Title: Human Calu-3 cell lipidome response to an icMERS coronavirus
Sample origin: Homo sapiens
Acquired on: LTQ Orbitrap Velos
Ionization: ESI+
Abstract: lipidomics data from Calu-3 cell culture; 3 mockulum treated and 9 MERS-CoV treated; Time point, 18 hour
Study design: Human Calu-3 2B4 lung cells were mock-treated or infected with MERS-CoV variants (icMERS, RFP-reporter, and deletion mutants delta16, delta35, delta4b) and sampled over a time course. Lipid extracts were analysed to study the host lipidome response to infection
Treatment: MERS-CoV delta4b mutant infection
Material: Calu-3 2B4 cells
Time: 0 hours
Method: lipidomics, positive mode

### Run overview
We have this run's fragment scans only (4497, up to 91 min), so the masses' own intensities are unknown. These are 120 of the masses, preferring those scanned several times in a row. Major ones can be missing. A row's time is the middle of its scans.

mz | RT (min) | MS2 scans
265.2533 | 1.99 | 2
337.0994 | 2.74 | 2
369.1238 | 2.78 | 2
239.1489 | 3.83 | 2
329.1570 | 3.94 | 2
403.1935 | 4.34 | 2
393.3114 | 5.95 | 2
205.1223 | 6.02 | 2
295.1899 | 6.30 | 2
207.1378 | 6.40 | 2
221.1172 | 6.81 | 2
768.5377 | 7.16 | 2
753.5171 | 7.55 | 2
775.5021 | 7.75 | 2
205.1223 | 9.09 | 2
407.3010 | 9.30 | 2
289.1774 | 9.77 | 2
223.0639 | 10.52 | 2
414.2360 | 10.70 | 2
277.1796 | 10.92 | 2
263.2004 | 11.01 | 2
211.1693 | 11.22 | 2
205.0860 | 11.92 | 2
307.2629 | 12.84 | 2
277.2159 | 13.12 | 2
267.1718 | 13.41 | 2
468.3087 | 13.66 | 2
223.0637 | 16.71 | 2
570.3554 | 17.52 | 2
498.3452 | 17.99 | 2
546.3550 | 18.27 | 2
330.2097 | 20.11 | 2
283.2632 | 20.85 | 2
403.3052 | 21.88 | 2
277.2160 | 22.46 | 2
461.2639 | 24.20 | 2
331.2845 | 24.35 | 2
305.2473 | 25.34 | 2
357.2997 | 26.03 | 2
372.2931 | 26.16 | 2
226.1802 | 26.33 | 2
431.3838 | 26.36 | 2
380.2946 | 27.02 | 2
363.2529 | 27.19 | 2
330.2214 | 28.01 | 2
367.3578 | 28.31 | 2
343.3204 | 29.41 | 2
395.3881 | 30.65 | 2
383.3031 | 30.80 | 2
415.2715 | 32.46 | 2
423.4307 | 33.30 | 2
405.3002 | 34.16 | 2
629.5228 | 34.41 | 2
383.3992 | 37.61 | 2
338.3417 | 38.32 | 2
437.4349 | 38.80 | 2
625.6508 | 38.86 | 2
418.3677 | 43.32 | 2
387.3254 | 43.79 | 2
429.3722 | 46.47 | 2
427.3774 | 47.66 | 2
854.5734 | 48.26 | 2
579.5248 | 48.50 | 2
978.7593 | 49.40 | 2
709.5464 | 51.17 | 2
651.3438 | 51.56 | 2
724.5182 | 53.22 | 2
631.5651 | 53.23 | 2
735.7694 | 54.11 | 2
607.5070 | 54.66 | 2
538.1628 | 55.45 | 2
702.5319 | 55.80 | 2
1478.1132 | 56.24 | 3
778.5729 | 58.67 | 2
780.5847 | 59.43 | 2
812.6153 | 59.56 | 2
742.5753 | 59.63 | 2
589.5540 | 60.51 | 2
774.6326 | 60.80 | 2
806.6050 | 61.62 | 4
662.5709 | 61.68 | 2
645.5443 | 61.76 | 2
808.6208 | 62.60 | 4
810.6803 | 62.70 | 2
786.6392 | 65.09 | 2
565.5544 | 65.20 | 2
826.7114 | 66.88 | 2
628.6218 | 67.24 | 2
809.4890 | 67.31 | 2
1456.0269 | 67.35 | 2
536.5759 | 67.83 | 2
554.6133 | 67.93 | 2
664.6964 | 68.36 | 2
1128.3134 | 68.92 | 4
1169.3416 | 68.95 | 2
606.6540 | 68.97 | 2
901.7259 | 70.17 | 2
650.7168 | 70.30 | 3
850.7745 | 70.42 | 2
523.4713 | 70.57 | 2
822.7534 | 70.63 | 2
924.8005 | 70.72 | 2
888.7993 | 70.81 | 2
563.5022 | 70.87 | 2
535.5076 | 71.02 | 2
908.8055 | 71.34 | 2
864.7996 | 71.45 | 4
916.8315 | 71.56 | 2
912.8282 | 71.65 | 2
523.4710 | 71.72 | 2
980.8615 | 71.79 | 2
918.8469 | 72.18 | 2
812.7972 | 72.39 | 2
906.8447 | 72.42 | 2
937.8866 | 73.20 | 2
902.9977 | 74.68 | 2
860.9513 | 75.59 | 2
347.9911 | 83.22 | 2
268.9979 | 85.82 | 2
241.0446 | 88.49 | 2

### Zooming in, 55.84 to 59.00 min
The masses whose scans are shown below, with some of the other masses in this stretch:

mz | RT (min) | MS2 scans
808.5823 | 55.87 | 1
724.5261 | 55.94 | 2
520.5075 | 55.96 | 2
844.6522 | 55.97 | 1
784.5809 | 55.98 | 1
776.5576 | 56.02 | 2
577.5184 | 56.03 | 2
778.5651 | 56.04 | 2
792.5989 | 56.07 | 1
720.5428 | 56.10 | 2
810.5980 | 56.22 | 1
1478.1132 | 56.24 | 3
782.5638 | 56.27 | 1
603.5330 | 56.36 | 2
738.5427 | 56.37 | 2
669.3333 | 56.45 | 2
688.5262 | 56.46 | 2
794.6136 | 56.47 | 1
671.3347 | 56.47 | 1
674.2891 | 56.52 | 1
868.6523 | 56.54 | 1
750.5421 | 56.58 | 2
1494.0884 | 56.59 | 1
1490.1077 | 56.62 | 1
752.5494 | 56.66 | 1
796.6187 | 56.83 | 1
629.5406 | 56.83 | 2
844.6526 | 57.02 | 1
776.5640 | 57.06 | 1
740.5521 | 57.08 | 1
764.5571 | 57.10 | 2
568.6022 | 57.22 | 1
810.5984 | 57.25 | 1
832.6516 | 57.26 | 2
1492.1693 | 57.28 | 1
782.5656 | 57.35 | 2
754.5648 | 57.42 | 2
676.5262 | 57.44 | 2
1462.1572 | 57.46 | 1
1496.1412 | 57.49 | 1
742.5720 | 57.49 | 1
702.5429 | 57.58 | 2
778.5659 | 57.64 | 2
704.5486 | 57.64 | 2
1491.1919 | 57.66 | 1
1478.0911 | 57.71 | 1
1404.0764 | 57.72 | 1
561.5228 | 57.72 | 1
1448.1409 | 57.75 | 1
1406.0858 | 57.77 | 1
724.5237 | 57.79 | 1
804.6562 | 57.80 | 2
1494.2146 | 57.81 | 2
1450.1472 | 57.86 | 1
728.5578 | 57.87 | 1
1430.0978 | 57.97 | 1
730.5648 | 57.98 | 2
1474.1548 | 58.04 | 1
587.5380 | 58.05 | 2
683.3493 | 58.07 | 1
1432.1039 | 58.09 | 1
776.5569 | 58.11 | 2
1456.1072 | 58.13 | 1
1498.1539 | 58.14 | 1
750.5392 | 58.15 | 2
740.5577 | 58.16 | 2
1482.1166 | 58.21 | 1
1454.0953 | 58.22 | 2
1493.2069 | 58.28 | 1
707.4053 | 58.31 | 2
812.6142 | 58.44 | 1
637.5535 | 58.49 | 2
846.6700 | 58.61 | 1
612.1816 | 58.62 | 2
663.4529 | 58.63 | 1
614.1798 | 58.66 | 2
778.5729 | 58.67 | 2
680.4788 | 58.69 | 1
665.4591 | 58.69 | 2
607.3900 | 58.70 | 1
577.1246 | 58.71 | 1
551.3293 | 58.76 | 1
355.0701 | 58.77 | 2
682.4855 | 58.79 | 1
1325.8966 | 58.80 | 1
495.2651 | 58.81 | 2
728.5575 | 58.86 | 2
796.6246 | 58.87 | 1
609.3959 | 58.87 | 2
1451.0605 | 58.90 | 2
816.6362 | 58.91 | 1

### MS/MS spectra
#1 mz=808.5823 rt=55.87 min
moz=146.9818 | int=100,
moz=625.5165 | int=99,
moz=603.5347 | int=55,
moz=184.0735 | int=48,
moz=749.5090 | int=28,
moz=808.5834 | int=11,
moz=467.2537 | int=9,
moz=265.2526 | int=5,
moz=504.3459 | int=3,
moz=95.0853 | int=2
A weak lead: PC 36:2, C44H84NO8P, [M+Na]+. A better scan would help confirm this.
Peak formulas, by exact mass: 146.9818 C2H5NaO4P+ | 265.2526 C18H33O+ | 467.2537 C23H41NaO6P+ | 749.5090 C41H75NaO8P+ (loss of C3H9N) | 808.5834 C44H84NNaO8P+ precursor

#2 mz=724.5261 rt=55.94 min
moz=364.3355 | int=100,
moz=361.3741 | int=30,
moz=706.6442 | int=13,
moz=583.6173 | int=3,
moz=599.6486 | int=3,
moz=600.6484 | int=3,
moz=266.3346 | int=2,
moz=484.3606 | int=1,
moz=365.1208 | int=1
Tentative composition C41H75NO7P+. A better scan would help confirm this.

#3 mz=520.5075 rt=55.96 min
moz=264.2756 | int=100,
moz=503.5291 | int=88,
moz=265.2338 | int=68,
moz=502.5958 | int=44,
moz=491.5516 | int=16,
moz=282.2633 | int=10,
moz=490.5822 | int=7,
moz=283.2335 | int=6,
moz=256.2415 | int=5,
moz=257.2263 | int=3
Tentative composition C34H66NO2+. A better scan would help confirm this. Much of the strong signal is not assigned to this ion.

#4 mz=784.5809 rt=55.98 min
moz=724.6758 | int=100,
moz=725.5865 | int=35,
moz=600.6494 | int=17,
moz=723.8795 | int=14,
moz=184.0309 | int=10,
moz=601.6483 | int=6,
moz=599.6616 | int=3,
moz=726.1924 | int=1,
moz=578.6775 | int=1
Tentative composition C44H83NO8P+. A better scan would help confirm this. Much of the strong signal is not assigned to this ion.

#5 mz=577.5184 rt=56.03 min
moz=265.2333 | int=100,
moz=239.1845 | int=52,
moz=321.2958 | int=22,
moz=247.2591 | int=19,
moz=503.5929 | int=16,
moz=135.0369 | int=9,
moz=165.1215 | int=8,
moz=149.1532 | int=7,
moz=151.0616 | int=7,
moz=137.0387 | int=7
Ion formula C37H69O4+; adduct and structure open. A better scan would help confirm this. Much of the strong signal is not assigned to this ion.

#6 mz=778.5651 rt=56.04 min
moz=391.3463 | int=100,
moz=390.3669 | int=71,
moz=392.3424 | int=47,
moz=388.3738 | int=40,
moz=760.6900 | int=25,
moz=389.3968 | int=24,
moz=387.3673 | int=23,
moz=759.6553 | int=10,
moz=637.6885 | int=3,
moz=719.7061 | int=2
Tentative composition C45H79NO7P+. What was isolated is the M+2 isotope of that ion.

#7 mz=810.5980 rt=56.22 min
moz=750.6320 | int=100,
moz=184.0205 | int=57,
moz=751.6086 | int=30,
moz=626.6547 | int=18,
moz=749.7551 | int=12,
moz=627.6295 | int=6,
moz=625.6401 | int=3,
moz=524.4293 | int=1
Ion formula C46H85NO8P+; adduct and structure open. A better scan would help confirm this. Much of the strong signal is not assigned to this ion.

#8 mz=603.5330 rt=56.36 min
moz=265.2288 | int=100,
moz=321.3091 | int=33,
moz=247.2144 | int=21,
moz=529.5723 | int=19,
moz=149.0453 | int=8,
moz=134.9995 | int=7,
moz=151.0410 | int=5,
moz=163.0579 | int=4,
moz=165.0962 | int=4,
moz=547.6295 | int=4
Ion formula C39H71O4+; adduct and structure open. A better scan would help confirm this. Much of the strong signal is not assigned to this ion.

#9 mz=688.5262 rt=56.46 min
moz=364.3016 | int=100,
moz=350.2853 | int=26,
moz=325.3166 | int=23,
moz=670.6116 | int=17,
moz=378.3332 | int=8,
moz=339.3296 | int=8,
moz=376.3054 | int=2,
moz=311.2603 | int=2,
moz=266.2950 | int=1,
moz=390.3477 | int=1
Ion formula C38H75NO7P+; adduct and structure open. A better scan would help confirm this.

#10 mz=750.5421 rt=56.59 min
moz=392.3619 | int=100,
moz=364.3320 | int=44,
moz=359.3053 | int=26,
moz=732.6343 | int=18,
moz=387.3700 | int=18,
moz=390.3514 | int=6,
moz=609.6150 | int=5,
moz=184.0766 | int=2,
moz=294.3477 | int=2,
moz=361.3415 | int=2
Ion formula C43H77NO7P+; adduct and structure open. A better scan would help confirm this.

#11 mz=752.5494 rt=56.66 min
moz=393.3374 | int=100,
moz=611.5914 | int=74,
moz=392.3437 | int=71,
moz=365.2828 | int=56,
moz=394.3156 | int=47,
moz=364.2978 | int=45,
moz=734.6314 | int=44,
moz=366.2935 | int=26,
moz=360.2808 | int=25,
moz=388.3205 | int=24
Tentative composition C43H77NO7P+. What was isolated is the M+2 isotope of that ion.

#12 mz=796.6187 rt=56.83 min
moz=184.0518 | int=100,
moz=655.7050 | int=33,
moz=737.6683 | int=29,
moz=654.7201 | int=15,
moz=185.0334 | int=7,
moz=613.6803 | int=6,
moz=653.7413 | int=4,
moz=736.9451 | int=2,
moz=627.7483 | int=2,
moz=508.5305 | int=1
Tentative composition C46H87NO7P+. A better scan would help confirm this.

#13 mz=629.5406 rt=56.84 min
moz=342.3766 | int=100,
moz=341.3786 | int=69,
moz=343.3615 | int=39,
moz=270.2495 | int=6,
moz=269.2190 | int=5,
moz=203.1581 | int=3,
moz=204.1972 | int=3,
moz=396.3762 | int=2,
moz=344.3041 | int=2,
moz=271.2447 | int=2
Tentative composition C41H71O4+. What was isolated is the M+2 isotope of that ion.

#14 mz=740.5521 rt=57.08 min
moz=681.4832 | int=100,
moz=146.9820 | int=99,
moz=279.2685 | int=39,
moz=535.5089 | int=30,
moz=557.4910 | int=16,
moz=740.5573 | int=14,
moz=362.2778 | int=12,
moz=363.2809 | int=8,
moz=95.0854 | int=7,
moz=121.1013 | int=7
Ion C40H80NNaO7P+, likely [M+Na]+ of C40H80NO7P; structure open.
Peak formulas, by exact mass: 95.0854 C7H11+ | 121.1013 C9H13+ | 146.9820 C2H5NaO4P+ | 279.2685 C19H35O+ | 535.5089 C35H67O3+ | 681.4832 C37H71NaO7P+ (loss of C3H9N) | 740.5573 C40H80NNaO7P+ precursor

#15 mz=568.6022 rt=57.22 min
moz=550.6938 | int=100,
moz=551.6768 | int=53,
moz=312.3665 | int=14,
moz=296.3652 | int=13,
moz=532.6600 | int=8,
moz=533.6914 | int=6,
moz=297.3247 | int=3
Ion formula C37H78NO2+; adduct and structure open. A better scan would help confirm this.

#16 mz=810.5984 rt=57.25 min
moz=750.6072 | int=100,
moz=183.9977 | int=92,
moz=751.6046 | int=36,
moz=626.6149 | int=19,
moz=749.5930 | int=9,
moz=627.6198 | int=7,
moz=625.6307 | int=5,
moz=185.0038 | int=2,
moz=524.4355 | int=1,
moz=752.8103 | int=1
Tentative composition C46H85NO8P+.

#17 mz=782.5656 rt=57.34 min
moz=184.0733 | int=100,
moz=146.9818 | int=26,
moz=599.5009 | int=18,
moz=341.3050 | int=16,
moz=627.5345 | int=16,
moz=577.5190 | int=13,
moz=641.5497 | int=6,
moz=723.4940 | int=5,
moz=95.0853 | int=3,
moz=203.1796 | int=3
Tentative composition C42H82NNaO8P+.
Peak formulas, by exact mass: 146.9818 C2H5NaO4P+ | 341.3050 C21H41O3+ | 641.5497 C40H74NaO4+ (loss of C2H8NO4P) | 723.4940 C39H73NaO8P+ (loss of C3H9N)

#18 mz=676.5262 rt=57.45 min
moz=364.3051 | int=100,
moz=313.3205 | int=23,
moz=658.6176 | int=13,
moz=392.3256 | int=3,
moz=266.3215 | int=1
Ion formula C37H75NO7P+; adduct and structure open. A better scan would help confirm this.

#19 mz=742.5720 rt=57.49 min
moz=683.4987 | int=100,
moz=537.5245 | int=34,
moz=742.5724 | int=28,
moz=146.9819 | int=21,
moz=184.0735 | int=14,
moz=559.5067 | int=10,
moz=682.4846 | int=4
Tentative composition C40H82NNaO7P+.
Peak formulas, by exact mass: 146.9819 C2H5NaO4P+ | 537.5245 C35H69O3+ | 683.4987 C37H73NaO7P+ (loss of C3H9N) | 742.5724 C40H82NNaO7P+ precursor

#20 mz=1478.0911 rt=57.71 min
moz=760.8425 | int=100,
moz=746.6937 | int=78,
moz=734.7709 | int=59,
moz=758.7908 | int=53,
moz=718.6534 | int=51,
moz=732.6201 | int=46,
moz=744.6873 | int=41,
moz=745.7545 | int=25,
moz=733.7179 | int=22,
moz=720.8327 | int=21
Tentative composition C82H156N2NaO14P2+. This ion alone may not settle the call. Much of the strong signal is not assigned to this ion.

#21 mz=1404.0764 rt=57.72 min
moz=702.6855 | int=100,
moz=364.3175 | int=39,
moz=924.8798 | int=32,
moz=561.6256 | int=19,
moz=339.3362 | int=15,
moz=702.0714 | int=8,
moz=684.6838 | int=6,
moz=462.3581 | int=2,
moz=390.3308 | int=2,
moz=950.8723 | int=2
Tentative composition C78H153N2O14P2+. This ion alone may not settle the call. Much of the strong signal is not assigned to this ion.

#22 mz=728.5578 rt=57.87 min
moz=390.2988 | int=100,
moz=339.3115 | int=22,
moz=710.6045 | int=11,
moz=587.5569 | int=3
Tentative composition C41H79NO7P+.
Peak formulas, by exact mass: 390.2988 C24H40NO3+

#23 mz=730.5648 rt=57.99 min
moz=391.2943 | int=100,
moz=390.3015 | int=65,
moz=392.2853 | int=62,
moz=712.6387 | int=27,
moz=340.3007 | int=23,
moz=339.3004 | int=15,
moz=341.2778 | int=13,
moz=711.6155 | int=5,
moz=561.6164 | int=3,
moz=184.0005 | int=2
Tentative composition C41H79NO7P+. What was isolated is the M+2 isotope of that ion.

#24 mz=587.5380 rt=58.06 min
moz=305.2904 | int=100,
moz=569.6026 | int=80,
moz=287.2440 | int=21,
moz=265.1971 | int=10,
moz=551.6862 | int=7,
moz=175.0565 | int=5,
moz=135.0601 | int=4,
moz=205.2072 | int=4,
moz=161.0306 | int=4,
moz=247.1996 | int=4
Tentative composition C39H71O3+. A better scan would help confirm this. Much of the strong signal is not assigned to this ion.

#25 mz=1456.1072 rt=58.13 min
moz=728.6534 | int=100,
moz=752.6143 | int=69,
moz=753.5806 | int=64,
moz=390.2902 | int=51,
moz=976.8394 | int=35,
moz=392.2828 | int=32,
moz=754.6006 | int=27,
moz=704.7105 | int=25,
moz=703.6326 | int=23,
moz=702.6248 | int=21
Tentative composition C82H157N2O14P2+. This ion alone may not settle the call. Much of the strong signal is not assigned to this ion.

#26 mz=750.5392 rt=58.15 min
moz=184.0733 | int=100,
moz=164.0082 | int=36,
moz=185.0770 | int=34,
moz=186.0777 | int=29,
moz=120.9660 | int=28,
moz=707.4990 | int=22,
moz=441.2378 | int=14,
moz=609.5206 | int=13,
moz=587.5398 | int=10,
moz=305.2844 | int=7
Ion formula C41H78NNaO7P+; adduct and structure open. A better scan would help confirm this.
Peak formulas, by exact mass: 164.0082 C2H8NNaO4P+ | 305.2844 C21H37O+ | 441.2378 C21H39NaO6P+ | 609.5206 C39H70NaO3+ (loss of C2H8NO4P) | 707.4990 C39H73NaO7P+ (loss of C2H5N)

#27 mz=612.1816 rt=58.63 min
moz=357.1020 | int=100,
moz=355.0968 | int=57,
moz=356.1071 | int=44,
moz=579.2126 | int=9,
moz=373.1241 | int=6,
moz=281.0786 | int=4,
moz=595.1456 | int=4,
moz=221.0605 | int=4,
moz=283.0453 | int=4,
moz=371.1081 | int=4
Likely siloxane background ion. A better scan would help confirm this.

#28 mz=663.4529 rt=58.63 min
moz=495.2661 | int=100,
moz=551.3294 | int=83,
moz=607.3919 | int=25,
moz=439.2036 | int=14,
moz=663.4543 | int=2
Likely Tris(2,4-di-tert-butylphenyl)phosphate, CC(C)(C)c1ccc(OP(=O)(Oc2ccc(C(C)(C)C)cc2C(C)(C)C)Oc2ccc(C(C)(C)C)cc2C(C)(C)C)c(C(C)(C)C)c1 or a close isomer (C42H63O4P, [M+H]+). Likely class: Organic phosphoric acids and derivatives.
Peak formulas, by exact mass: 439.2036 C26H32O4P+ | 495.2661 C30H40O4P+ (loss of C12H24) | 551.3294 C34H48O4P+ (loss of C8H16) | 607.3919 C38H56O4P+ (loss of C4H8) | 663.4543 C42H64O4P+ precursor
Possible structures for C42H63O4P [M+H]+ (probability): Tris(2,4-di-tert-butylphenyl)phosphate, CC(C)(C)c1ccc(OP(=O)(Oc2ccc(C(C)(C)C)cc2C(C)(C)C)Oc2ccc(C(C)(C)C)cc2C(C)(C)C)c(C(C)(C)C)c1 0.40 | tris(3,5-ditert-butylphenyl) phosphate, CC(C)(C)c1cc(OP(=O)(Oc2cc(C(C)(C)C)cc(C(C)(C)C)c2)Oc2cc(C(C)(C)C)cc(C(C)(C)C)c2)cc(C(C)(C)C)c1 0.04 | none of these 0.56

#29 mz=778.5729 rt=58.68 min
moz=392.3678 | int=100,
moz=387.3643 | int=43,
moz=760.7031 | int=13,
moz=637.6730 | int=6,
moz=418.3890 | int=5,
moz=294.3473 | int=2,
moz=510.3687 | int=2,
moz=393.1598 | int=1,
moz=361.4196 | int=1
Ion formula C45H81NO7P+; adduct and structure open. A better scan would help confirm this.

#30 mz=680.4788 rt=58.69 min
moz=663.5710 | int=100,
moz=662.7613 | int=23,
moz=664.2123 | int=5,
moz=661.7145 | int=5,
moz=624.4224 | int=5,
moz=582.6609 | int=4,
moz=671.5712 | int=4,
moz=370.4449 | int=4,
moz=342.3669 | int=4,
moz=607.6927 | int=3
Tentative composition C42H67NO4P+. This ion alone may not settle the call. Much of the strong signal is not assigned to this ion.

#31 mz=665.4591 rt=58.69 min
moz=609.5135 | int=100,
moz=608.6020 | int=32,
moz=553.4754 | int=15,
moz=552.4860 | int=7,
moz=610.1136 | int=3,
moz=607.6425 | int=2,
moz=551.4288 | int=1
Tentative composition C42H64O4P+. What was isolated is the M+2 isotope of that ion.

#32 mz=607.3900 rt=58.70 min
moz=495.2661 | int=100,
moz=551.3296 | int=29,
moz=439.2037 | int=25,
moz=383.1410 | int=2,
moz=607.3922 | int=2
Ion C38H56O4P+, likely [M+H]+ of C38H55O4P; structure open.
Peak formulas, by exact mass: 439.2037 C26H32O4P+ (loss of C12H24) | 495.2661 C30H40O4P+ (loss of C8H16) | 551.3296 C34H48O4P+ (loss of C4H8) | 607.3922 C38H56O4P+ precursor
Possible structures for C38H55O4P [M+H]+ (probability): CC(C)(C)c1ccc(OP(=O)(Oc2ccc(C(C)(C)C)cc2C(C)(C)C)Oc2ccc(C(C)(C)C)cc2C(C)(C)C)cc1 (in silico) 0.16 | (2-tert-butylphenyl) bis(2,4-ditert-butylphenyl) phosphate, CC(C)(C)c1ccc(OP(=O)(Oc2ccccc2C(C)(C)C)Oc2ccc(C(C)(C)C)cc2C(C)(C)C)c(C(C)(C)C)c1 0.04 | none of these 0.80

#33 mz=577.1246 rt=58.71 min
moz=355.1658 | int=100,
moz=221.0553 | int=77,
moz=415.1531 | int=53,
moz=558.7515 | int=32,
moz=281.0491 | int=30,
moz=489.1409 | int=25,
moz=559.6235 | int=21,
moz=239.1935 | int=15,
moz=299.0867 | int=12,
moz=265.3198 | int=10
Likely siloxane background ion. A better scan would help confirm this.

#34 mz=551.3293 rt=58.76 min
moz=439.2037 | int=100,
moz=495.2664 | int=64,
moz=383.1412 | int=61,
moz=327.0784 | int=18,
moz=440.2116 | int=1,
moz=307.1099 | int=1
[M+H]+ of C34H47O4P; best candidate, uncertain: bis(2,4-ditert-butylphenyl) phenyl phosphate, CC(C)(C)c1ccc(OP(=O)(Oc2ccccc2)Oc2ccc(C(C)(C)C)cc2C(C)(C)C)c(C(C)(C)C)c1.
Peak formulas, by exact mass: 327.0784 C18H16O4P+ | 383.1412 C22H24O4P+ (loss of C12H24) | 439.2037 C26H32O4P+ (loss of C8H16) | 495.2664 C30H40O4P+ (loss of C4H8)
Possible structures for C34H47O4P [M+H]+ (probability): bis(2,4-ditert-butylphenyl) phenyl phosphate, CC(C)(C)c1ccc(OP(=O)(Oc2ccccc2)Oc2ccc(C(C)(C)C)cc2C(C)(C)C)c(C(C)(C)C)c1 0.55 | none of these 0.45

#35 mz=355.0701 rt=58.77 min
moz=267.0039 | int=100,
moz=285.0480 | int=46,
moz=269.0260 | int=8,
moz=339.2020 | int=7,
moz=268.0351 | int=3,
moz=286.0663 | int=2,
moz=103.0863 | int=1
Likely siloxane background ion. A better scan would help confirm this.

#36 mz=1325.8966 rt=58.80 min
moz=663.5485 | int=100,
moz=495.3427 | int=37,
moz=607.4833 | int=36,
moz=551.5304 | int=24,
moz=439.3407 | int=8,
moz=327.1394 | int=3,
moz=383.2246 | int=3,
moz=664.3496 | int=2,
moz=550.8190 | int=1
Tentative composition C84H127O8P2+. This ion alone may not settle the call. Much of the strong signal is not assigned to this ion.

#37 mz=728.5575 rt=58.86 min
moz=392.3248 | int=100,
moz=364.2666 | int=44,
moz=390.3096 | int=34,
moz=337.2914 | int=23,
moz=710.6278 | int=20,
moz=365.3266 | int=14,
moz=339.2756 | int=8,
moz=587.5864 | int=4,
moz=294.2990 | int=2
Tentative composition C41H79NO7P+. A better scan would help confirm this.

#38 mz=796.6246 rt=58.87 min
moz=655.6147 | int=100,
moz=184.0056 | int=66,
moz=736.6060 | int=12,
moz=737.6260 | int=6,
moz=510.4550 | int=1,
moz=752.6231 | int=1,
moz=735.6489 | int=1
Tentative composition C46H87NO7P+. A better scan would help confirm this.
Peak formulas, by exact mass: 655.6147 C41H84O3P+ (loss of C5H3NO4)

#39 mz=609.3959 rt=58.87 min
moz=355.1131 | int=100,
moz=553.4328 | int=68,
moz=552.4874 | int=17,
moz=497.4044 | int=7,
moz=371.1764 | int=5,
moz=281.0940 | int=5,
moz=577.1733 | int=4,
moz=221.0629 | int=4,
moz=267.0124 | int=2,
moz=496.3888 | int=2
Tentative composition C38H56O4P+. What was isolated is the M+2 isotope of that ion.

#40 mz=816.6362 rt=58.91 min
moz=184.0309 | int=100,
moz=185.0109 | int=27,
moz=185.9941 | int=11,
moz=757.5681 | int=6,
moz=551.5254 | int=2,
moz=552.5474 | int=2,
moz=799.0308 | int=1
A weak lead: PC 38:2, C46H88NO8P, [M+H]+. What was isolated is the M+2 isotope of that ion.

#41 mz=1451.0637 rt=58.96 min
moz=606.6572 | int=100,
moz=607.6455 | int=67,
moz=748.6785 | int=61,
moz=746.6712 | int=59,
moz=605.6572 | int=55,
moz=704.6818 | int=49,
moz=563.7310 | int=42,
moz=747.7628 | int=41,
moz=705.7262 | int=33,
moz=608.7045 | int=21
Tentative composition C79H154NO17P2+. A better scan would help confirm this. Much of the strong signal is not assigned to this ion.

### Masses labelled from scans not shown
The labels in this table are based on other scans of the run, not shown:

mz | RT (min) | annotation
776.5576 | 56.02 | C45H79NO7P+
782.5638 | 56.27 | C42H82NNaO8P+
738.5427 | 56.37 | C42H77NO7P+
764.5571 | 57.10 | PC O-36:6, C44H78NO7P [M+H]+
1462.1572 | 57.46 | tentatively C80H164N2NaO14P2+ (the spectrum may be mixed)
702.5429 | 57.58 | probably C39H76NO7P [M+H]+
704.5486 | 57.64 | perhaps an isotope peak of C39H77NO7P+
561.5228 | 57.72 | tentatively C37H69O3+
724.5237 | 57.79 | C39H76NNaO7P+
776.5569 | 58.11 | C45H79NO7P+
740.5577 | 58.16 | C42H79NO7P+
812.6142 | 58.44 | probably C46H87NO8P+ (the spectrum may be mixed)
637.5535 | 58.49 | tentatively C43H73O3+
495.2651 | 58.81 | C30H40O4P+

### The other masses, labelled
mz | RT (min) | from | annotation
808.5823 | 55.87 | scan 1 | tentatively PC 36:2, C44H84NO8P [M+Na]+
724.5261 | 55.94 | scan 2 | tentatively C41H75NO7P+
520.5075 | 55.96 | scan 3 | tentatively C34H66NO2+ (the spectrum may be mixed)
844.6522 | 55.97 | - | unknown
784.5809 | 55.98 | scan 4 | tentatively C44H83NO8P+ (the spectrum may be mixed)
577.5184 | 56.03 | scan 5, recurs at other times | probably C37H69O4+ (the spectrum may be mixed) (perhaps background, or a peak's tail)
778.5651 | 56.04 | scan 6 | perhaps an isotope peak of C45H79NO7P+
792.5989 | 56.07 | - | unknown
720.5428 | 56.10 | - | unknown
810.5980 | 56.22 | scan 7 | probably C46H85NO8P+ (the spectrum may be mixed)
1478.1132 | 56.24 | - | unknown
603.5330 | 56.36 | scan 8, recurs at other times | probably C39H71O4+ (the spectrum may be mixed) (perhaps background, or a peak's tail)
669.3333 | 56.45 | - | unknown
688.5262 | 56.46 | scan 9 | probably C38H75NO7P+
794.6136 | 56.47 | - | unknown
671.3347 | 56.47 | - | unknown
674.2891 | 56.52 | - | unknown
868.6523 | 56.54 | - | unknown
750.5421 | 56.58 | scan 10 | probably C43H77NO7P+
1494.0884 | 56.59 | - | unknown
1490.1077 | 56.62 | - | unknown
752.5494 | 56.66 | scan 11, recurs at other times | perhaps an isotope peak of C43H77NO7P+ (perhaps background, or a peak's tail)
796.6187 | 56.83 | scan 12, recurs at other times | tentatively C46H87NO7P+ (perhaps background, or a peak's tail)
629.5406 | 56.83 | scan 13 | perhaps an isotope peak of C41H71O4+
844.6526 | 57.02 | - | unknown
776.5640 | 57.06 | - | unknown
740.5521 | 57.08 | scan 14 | probably C40H80NO7P [M+Na]+
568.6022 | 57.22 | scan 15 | probably C37H78NO2+
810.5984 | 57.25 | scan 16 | tentatively C46H85NO8P+
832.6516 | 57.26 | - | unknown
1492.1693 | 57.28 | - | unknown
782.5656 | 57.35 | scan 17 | tentatively C42H82NNaO8P+
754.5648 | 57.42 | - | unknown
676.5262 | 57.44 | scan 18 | probably C37H75NO7P+
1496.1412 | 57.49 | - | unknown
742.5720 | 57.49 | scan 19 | tentatively C40H82NNaO7P+
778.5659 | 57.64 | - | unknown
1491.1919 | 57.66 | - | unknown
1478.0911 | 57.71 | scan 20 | tentatively C82H156N2NaO14P2+ (the spectrum may be mixed)
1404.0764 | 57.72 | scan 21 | tentatively C78H153N2O14P2+ (the spectrum may be mixed)
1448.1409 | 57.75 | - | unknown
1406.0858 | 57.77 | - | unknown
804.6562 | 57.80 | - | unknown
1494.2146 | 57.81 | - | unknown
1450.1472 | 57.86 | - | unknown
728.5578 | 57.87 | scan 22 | tentatively C41H79NO7P+
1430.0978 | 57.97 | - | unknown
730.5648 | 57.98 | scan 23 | perhaps an isotope peak of C41H79NO7P+
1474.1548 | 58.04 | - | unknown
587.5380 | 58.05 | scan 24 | tentatively C39H71O3+ (the spectrum may be mixed)
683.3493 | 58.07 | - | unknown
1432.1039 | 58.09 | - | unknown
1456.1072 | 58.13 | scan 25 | tentatively C82H157N2O14P2+ (the spectrum may be mixed)
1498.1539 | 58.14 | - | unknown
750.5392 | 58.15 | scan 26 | probably C41H78NNaO7P+
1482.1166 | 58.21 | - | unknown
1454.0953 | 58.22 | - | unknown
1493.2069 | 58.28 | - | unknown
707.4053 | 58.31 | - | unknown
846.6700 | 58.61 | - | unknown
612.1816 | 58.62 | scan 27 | probably a siloxane background ion
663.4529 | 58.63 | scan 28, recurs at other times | likely Tris(2,4-di-tert-butylphenyl)phosphate or an isomer, C42H63O4P [M+H]+, usually a lab contaminant (perhaps background, or a peak's tail)
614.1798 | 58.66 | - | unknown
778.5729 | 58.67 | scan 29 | probably C45H81NO7P+
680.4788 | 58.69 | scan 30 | tentatively C42H67NO4P+ (the spectrum may be mixed)
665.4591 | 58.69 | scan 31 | perhaps an isotope peak of C42H64O4P+
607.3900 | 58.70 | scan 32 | probably C38H55O4P [M+H]+
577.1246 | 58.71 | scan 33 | probably a siloxane background ion
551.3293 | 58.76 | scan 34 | tentatively bis(2,4-ditert-butylphenyl) phenyl phosphate, C34H47O4P [M+H]+, usually a lab contaminant
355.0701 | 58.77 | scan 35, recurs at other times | probably a siloxane background ion (perhaps background, or a peak's tail)
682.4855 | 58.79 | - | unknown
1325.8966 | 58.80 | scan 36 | tentatively C84H127O8P2+ (the spectrum may be mixed)
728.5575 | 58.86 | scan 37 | tentatively C41H79NO7P+
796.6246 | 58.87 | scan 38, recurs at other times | tentatively C46H87NO7P+ (perhaps background, or a peak's tail)
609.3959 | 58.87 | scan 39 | perhaps an isotope peak of C38H56O4P+
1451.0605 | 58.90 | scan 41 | tentatively C79H154NO17P2+ (the spectrum may be mixed)
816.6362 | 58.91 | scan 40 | perhaps an isotope peak of C46H89NO8P+